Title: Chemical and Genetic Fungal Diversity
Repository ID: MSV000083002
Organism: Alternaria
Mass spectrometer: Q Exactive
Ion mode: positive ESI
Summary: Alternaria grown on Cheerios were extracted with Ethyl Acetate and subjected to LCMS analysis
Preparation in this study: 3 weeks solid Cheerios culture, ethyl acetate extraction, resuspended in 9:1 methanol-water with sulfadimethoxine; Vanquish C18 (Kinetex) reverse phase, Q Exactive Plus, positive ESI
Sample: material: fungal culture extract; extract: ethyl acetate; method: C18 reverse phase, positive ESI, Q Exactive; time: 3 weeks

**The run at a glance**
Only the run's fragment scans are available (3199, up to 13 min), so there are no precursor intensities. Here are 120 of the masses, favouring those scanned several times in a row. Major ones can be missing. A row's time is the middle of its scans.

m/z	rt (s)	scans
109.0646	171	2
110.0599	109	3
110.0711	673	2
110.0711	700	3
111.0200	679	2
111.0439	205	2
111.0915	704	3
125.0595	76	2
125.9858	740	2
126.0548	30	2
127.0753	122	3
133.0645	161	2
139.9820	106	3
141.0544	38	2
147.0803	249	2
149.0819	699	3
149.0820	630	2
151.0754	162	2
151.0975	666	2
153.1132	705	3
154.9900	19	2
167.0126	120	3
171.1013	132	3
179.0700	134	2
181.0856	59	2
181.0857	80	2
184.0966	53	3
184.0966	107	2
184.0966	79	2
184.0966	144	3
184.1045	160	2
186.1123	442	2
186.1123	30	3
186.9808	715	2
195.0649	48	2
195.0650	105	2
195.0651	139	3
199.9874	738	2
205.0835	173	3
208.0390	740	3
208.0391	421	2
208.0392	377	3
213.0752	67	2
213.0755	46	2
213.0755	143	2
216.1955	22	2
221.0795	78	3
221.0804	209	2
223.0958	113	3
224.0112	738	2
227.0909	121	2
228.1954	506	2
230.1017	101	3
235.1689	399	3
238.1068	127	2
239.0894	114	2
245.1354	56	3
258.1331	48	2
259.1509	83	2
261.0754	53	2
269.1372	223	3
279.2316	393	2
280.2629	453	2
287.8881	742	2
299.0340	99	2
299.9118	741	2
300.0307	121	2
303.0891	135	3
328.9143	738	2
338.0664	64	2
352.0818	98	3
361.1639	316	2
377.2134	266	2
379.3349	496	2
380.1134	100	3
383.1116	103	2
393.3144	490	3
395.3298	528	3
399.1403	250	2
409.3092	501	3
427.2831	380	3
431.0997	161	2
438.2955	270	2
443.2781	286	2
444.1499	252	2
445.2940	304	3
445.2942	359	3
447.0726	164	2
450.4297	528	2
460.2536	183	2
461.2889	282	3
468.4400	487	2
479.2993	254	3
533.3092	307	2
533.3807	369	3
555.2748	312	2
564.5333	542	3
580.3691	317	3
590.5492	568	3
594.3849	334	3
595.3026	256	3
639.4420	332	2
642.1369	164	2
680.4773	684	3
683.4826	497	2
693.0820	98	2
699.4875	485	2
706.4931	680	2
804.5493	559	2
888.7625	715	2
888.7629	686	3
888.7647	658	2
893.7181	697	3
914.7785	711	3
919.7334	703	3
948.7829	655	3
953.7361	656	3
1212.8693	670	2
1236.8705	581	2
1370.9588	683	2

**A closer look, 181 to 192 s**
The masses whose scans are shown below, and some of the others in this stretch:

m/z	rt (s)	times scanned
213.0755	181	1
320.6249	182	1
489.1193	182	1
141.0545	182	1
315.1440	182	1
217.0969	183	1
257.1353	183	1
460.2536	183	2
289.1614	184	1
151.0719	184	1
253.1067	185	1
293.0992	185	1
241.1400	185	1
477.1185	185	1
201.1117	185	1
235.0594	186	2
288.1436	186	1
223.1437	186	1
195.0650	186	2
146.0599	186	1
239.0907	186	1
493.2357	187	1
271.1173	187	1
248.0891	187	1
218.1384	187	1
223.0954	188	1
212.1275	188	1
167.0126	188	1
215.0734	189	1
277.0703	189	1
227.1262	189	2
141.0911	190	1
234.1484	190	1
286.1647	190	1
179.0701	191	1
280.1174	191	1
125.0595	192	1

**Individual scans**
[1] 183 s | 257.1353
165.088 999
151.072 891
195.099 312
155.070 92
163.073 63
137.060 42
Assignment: Tentative composition C9H17N6O3+.
Peaks: 195.099 C7H11N6O+ | 165.088 C6H9N6+ | 163.073 C6H7N6+
Chance of each structure for C9H16N6O3 [M+H]+: 0.11 COCNc1nc(NCC=O)nc(NCOC)n1 | 0.05 N-[4,6-bis(methoxymethylamino)-1,3,5-triazin-2-yl]acetamide, COCNc1nc(NCOC)nc(NC(C)=O)n1 | 0.84 other

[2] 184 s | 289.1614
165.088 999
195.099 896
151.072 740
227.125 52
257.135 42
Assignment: Composition C10H21N6O4+; not identified further. Likely class: Organooxygen compounds.
Peaks: 257.135 C9H17N6O3+ | 227.125 C8H15N6O2+ | 195.099 C7H11N6O+

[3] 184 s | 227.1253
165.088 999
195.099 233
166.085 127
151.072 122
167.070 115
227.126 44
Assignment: Tentative composition C10H20NaO4+. Another ion of the same compound would help confirm this.
Peaks: 227.126 precursor | 195.099 C9H16NaO3+ | 165.088 C8H14NaO2+ | 151.072 C7H12NaO2+

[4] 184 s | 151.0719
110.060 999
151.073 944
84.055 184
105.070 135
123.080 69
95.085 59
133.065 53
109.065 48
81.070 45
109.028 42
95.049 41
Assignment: Fragments with one fitting formula: 110.060 C6H8NO+, 95.085 C7H11+, 84.055 C3H6N3+.

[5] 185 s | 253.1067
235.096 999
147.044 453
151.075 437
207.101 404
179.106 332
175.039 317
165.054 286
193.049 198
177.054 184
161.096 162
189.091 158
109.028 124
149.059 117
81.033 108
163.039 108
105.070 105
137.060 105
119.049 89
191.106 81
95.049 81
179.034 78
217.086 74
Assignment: Composition C13H17O5+; not identified further.
Peaks: 235.096 C13H15O4+ | 217.086 C13H13O3+ | 207.101 C12H15O3+ | 193.049 C10H9O4+ | 191.106 C12H15O2+ | 189.091 C12H13O2+ | 179.106 C11H15O2+ | 179.034 C9H7O4+ | 177.054 C10H9O3+ | 175.039 C10H7O3+ | 165.054 C9H9O3+ | 163.039 C9H7O3+ | 161.096 C11H13O+ | 151.075 C9H11O2+ | 149.059 C9H9O2+ | 147.044 C9H7O2+ | 137.060 C8H9O2+ | 119.049 C8H7O+ | 109.028 C6H5O2+ | 105.070 C8H9+ | 95.049 C6H7O+ | 81.033 C5H5O+

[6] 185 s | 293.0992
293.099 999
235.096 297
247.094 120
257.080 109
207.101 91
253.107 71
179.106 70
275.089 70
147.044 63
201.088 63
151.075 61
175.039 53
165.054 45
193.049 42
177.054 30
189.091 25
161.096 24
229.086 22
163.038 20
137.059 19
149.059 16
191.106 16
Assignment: Tentative composition C13H18NaO6+.
Peaks: 293.099 precursor | 275.089 C13H16NaO5+ | 253.107 C13H17O5+ | 247.094 C12H16NaO4+ | 235.096 C13H15O4+ | 207.101 C12H15O3+ | 201.088 C11H14NaO2+ | 193.049 C10H9O4+ | 191.106 C12H15O2+ | 189.091 C12H13O2+ | 179.106 C11H15O2+ | 177.054 C10H9O3+ | 175.039 C10H7O3+ | 165.054 C9H9O3+ | 163.038 C9H7O3+ | 161.096 C11H13O+ | 151.075 C9H11O2+ | 149.059 C9H9O2+ | 147.044 C9H7O2+ | 137.059 C8H9O2+

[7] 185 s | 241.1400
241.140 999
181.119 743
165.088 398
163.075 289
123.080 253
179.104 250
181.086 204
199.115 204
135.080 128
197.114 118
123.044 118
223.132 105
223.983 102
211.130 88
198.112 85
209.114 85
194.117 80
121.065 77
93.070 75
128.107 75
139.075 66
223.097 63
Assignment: Precursor loses CH2O to 211.130, CH4O to 209.114, C2H4O2 to 181.119.

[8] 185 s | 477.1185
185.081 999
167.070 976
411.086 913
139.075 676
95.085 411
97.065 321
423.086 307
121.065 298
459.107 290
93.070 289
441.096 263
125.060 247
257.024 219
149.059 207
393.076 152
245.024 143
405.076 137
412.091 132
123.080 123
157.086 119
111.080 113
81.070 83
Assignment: Precursor loses 3 H2O to 423.086. Formula candidates: C26H21O9+, score 0.63; C27H17N4O5+, score 0.11. Under C26H21O9+: peaks explained: 459.107 C26H19O8+, 441.096 C26H17O7+, 423.086 C26H15O6+, 411.086 C25H15O6+, 393.076 C25H13O5+, 167.070 C9H11O3+, 149.059 C9H9O2+, 139.075 C8H11O2+, 125.060 C7H9O2+, 123.080 C8H11O+, 121.065 C8H9O+, 111.080 C7H11O+, 97.065 C6H9O+, 95.085 C7H11+, 93.070 C7H9+, 81.070 C6H9+.

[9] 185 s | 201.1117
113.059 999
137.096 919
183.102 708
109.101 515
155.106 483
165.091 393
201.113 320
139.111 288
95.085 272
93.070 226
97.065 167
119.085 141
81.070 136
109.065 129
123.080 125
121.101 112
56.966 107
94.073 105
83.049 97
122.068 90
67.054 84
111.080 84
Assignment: Level 3: related to the [M+H]+ ion of 2-((1S)-1-Hydroxypentyl)-4-methoxy-2,3-dihydropyran-6-one, CCCCC(O)C1CC(OC)=CC(=O)O1, with -CH2 (-14.0157 Da). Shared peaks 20, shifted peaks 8. So [M+H]+ of C10H16O4. The scaffold is a hypothesis.
Peaks: 201.113 precursor | 183.102 C10H15O3+ | 165.091 C10H13O2+ | 155.106 C9H15O2+ | 139.111 C9H15O+ | 137.096 C9H13O+ | 123.080 C8H11O+ | 121.101 C9H13+ | 119.085 C9H11+ | 113.059 C6H9O2+ | 111.080 C7H11O+ | 109.101 C8H13+ | 109.065 C7H9O+ | 97.065 C6H9O+ | 95.085 C7H11+ | 93.070 C7H9+ | 83.049 C5H7O+ | 81.070 C6H9+ | 67.054 C5H7+

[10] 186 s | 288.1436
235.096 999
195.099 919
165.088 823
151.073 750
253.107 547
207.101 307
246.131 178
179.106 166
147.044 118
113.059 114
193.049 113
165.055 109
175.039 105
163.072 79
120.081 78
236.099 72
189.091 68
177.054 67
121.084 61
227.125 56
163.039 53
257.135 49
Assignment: C13H22NO6+; most likely C13H18O6 as [M+NH4]+. No structure assigned.

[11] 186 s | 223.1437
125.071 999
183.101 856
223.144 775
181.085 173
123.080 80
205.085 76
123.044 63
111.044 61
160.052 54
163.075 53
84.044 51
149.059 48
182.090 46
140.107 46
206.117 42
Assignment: Tentative composition C12H19N2O2+.

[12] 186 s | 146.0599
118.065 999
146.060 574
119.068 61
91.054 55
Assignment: Composition C9H8NO+; not identified further.
Peaks: 146.060 precursor | 118.065 C8H8N+ | 91.054 C7H7+

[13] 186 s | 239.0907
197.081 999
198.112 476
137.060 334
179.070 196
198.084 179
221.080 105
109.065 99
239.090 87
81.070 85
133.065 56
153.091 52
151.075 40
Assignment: C12H15O5+; most likely C12H14O5 as [M+H]+. No structure assigned.
Peaks: 239.090 precursor | 221.080 C12H13O4+ | 197.081 C10H13O4+ | 179.070 C10H11O3+ | 153.091 C9H13O2+ | 151.075 C9H11O2+ | 137.060 C8H9O2+ | 133.065 C9H9O+ | 109.065 C7H9O+ | 81.070 C6H9+

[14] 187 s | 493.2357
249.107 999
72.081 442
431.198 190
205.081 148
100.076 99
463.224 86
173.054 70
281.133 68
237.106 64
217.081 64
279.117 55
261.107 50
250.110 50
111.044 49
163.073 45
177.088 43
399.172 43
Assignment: Fragments with one fitting formula: 100.076 C5H10NO+, 72.081 C4H10N+.

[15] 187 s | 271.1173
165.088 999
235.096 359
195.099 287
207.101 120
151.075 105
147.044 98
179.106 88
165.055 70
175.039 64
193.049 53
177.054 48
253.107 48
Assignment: Comes out with scan 10, and the two masses fit one molecule, C13H18O6, as [M+NH4]+ there and [M+H]+ here. The ion is then C13H19O6+.

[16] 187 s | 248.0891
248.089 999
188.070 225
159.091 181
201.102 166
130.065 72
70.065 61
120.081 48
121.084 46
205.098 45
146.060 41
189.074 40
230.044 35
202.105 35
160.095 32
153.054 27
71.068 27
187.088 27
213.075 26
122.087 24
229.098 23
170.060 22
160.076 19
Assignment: Tentative composition C11H15NNaO4+. This scan alone may not settle the call.

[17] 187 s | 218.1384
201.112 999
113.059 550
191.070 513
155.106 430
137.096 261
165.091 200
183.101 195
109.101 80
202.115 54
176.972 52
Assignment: C10H20NO4+; most likely C10H16O4 as [M+NH4]+. No structure assigned.
Peaks: 201.112 C10H17O4+ | 183.101 C10H15O3+ | 165.091 C10H13O2+ | 155.106 C9H15O2+ | 137.096 C9H13O+ | 113.059 C6H9O2+ | 109.101 C8H13+

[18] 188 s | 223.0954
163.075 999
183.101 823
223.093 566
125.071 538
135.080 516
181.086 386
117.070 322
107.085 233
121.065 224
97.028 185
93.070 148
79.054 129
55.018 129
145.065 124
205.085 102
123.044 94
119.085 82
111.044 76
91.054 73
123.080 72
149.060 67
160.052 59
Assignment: Precursor loses H2O to 205.085, C2H2O to 181.086, C2H4O2 to 163.075. Fragments with one fitting formula: 135.080 C9H11O+, 123.080 C8H11O+, 123.044 C7H7O2+, 121.065 C8H9O+, 119.085 C9H11+, 117.070 C9H9+, 111.044 C6H7O2+, 107.085 C8H11+, 97.028 C5H5O2+, 93.070 C7H9+, 91.054 C7H7+, 79.054 C6H7+, 55.018 C3H3O+.

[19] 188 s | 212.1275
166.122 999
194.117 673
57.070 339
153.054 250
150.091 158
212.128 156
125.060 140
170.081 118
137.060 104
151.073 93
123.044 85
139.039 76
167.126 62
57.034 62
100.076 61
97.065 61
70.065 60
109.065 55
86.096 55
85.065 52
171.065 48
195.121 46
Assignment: C11H18NO3+; most likely C11H17NO3 as [M+H]+. No structure assigned.
Peaks: 212.128 precursor | 194.117 C11H16NO2+ | 170.081 C8H12NO3+ | 166.122 C10H16NO+ | 153.054 C8H9O3+ | 150.091 C9H12NO+ | 139.039 C7H7O3+ | 137.060 C8H9O2+ | 125.060 C7H9O2+ | 123.044 C7H7O2+ | 109.065 C7H9O+ | 100.076 C5H10NO+ | 97.065 C6H9O+ | 86.096 C5H12N+ | 85.065 C5H9O+ | 70.065 C4H8N+ | 57.070 C4H9+ | 57.034 C3H5O+

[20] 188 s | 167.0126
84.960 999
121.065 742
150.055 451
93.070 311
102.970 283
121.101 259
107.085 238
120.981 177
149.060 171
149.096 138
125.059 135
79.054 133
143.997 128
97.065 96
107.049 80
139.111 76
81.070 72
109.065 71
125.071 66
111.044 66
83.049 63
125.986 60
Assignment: Reads as inorganic or metal-containing ion. This scan alone may not settle the call.

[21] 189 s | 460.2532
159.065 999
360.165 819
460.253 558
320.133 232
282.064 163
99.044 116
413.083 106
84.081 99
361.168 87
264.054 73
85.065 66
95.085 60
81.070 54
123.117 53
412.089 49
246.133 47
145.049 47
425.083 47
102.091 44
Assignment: C22H38NO9+; most likely C22H37NO9 as [M+H]+. No structure assigned.
Peaks: 460.253 precursor | 360.165 C16H26NO8+ | 320.133 C13H22NO8+ | 246.133 C11H20NO5+ | 159.065 C7H11O4+ | 145.049 C6H9O4+ | 123.117 C9H15+ | 102.091 C5H12NO+ | 99.044 C5H7O2+ | 95.085 C7H11+ | 85.065 C5H9O+ | 84.081 C5H10N+ | 81.070 C6H9+
Chance of each structure for C22H37NO9 [M+H]+: 0.18 COC(=O)CCC(=O)OCCOC(=O)CCC(=O)OCCN1C(C)(C)CC(O)CC1(C)C (in silico) | 0.82 other

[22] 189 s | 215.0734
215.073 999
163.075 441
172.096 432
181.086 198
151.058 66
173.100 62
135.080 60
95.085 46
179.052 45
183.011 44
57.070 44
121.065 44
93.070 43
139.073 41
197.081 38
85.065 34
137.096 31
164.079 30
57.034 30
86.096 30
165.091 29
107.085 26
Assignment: Precursor loses H2S to 181.086, 2 H2O to 179.052, CH2O2 + H2O to 151.058. Fragments with one fitting formula: 165.091 C10H13O2+, 137.096 C9H13O+, 135.080 C9H11O+, 121.065 C8H9O+, 107.085 C8H11+, 95.085 C7H11+, 93.070 C7H9+, 85.065 C5H9O+, 57.070 C4H9+, 57.034 C3H5O+.

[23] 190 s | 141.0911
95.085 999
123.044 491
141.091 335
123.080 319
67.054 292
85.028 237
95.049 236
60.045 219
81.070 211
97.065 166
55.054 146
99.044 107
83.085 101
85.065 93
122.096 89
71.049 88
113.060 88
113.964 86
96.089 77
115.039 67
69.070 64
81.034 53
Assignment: C8H13O2+; most likely C8H12O2 as [M+H]+. No structure assigned.
Peaks: 141.091 precursor | 123.080 C8H11O+ | 113.060 C6H9O2+ | 99.044 C5H7O2+ | 97.065 C6H9O+ | 95.085 C7H11+ | 95.049 C6H7O+ | 85.065 C5H9O+ | 85.028 C4H5O2+ | 83.085 C6H11+ | 81.070 C6H9+ | 81.034 C5H5O+ | 71.049 C4H7O+ | 69.070 C5H9+ | 67.054 C5H7+ | 55.054 C4H7+

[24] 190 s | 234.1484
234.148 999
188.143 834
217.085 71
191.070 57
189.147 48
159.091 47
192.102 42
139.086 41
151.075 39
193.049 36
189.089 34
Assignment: Composition C14H20NO2+; not identified further.
Peaks: 234.148 precursor | 192.102 C11H14NO2+ | 188.143 C13H18N+ | 151.075 C9H11O2+

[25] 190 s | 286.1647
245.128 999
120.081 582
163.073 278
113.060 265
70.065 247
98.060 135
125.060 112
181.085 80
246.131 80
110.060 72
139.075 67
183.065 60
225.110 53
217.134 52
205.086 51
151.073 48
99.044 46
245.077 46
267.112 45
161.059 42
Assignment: Tentative composition C14H24NO5+. This scan alone may not settle the call.
Peaks: 205.086 C12H13O3+ | 183.065 C9H11O4+ | 181.085 C10H13O3+ | 139.075 C8H11O2+ | 125.060 C7H9O2+ | 120.081 C8H10N+ | 113.060 C6H9O2+ | 110.060 C6H8NO+ | 99.044 C5H7O2+ | 98.060 C5H8NO+ | 70.065 C4H8N+

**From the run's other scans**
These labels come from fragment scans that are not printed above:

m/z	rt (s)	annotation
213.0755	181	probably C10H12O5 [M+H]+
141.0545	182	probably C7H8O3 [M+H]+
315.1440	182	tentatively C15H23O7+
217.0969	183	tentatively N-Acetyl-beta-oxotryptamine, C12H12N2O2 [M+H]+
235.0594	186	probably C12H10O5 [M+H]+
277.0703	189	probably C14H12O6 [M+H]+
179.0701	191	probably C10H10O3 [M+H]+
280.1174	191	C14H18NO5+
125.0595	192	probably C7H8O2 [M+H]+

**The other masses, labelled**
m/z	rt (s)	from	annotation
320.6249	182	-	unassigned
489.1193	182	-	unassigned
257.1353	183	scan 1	tentatively C9H17N6O3+
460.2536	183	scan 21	probably C22H37NO9 [M+H]+
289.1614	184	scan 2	C10H21N6O4+
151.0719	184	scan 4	unassigned
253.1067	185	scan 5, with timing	probably [M+H-H2O]+ of the molecule that gives 271.1173 (C13H18O6)
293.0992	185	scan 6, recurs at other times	tentatively C13H18NaO6+ (perhaps background, or a peak's tail)
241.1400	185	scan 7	unassigned
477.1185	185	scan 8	unassigned
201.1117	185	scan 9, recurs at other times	probably C10H16O4 [M+H]+ (perhaps background, or a peak's tail)
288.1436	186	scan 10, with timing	probably [M+NH4]+ of the molecule that gives 271.1173 (C13H18O6)
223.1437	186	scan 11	tentatively C12H19N2O2+
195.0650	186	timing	probably [M+H-H2O]+ of the molecule that gives 213.0755 (C10H12O5)
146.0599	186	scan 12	C9H8NO+
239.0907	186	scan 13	probably C12H14O5 [M+H]+
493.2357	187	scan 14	unassigned
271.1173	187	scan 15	probably C13H18O6 [M+H]+ (the spectrum may be mixed)
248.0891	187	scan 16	tentatively C11H15NNaO4+
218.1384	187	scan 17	probably C10H16O4 [M+NH4]+
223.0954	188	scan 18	unassigned
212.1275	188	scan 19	probably C11H17NO3 [M+H]+
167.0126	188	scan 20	probably an inorganic or metal-containing ion
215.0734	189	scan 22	unassigned
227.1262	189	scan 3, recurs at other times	tentatively C10H20NaO4+ (perhaps background, or a peak's tail)
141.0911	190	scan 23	probably C8H12O2 [M+H]+
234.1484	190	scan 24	C14H20NO2+
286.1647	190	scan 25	tentatively C14H24NO5+

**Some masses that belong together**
- At 181 s, 2 masses probably come from one molecule, C10H12O5: 213.0755 [M+H]+ and 195.0650 [M+H-H2O]+.
- At 187 s, 3 masses probably come from one molecule, C13H18O6: 271.1173 [M+H]+, 288.1436 [M+NH4]+ and 253.1067 [M+H-H2O]+.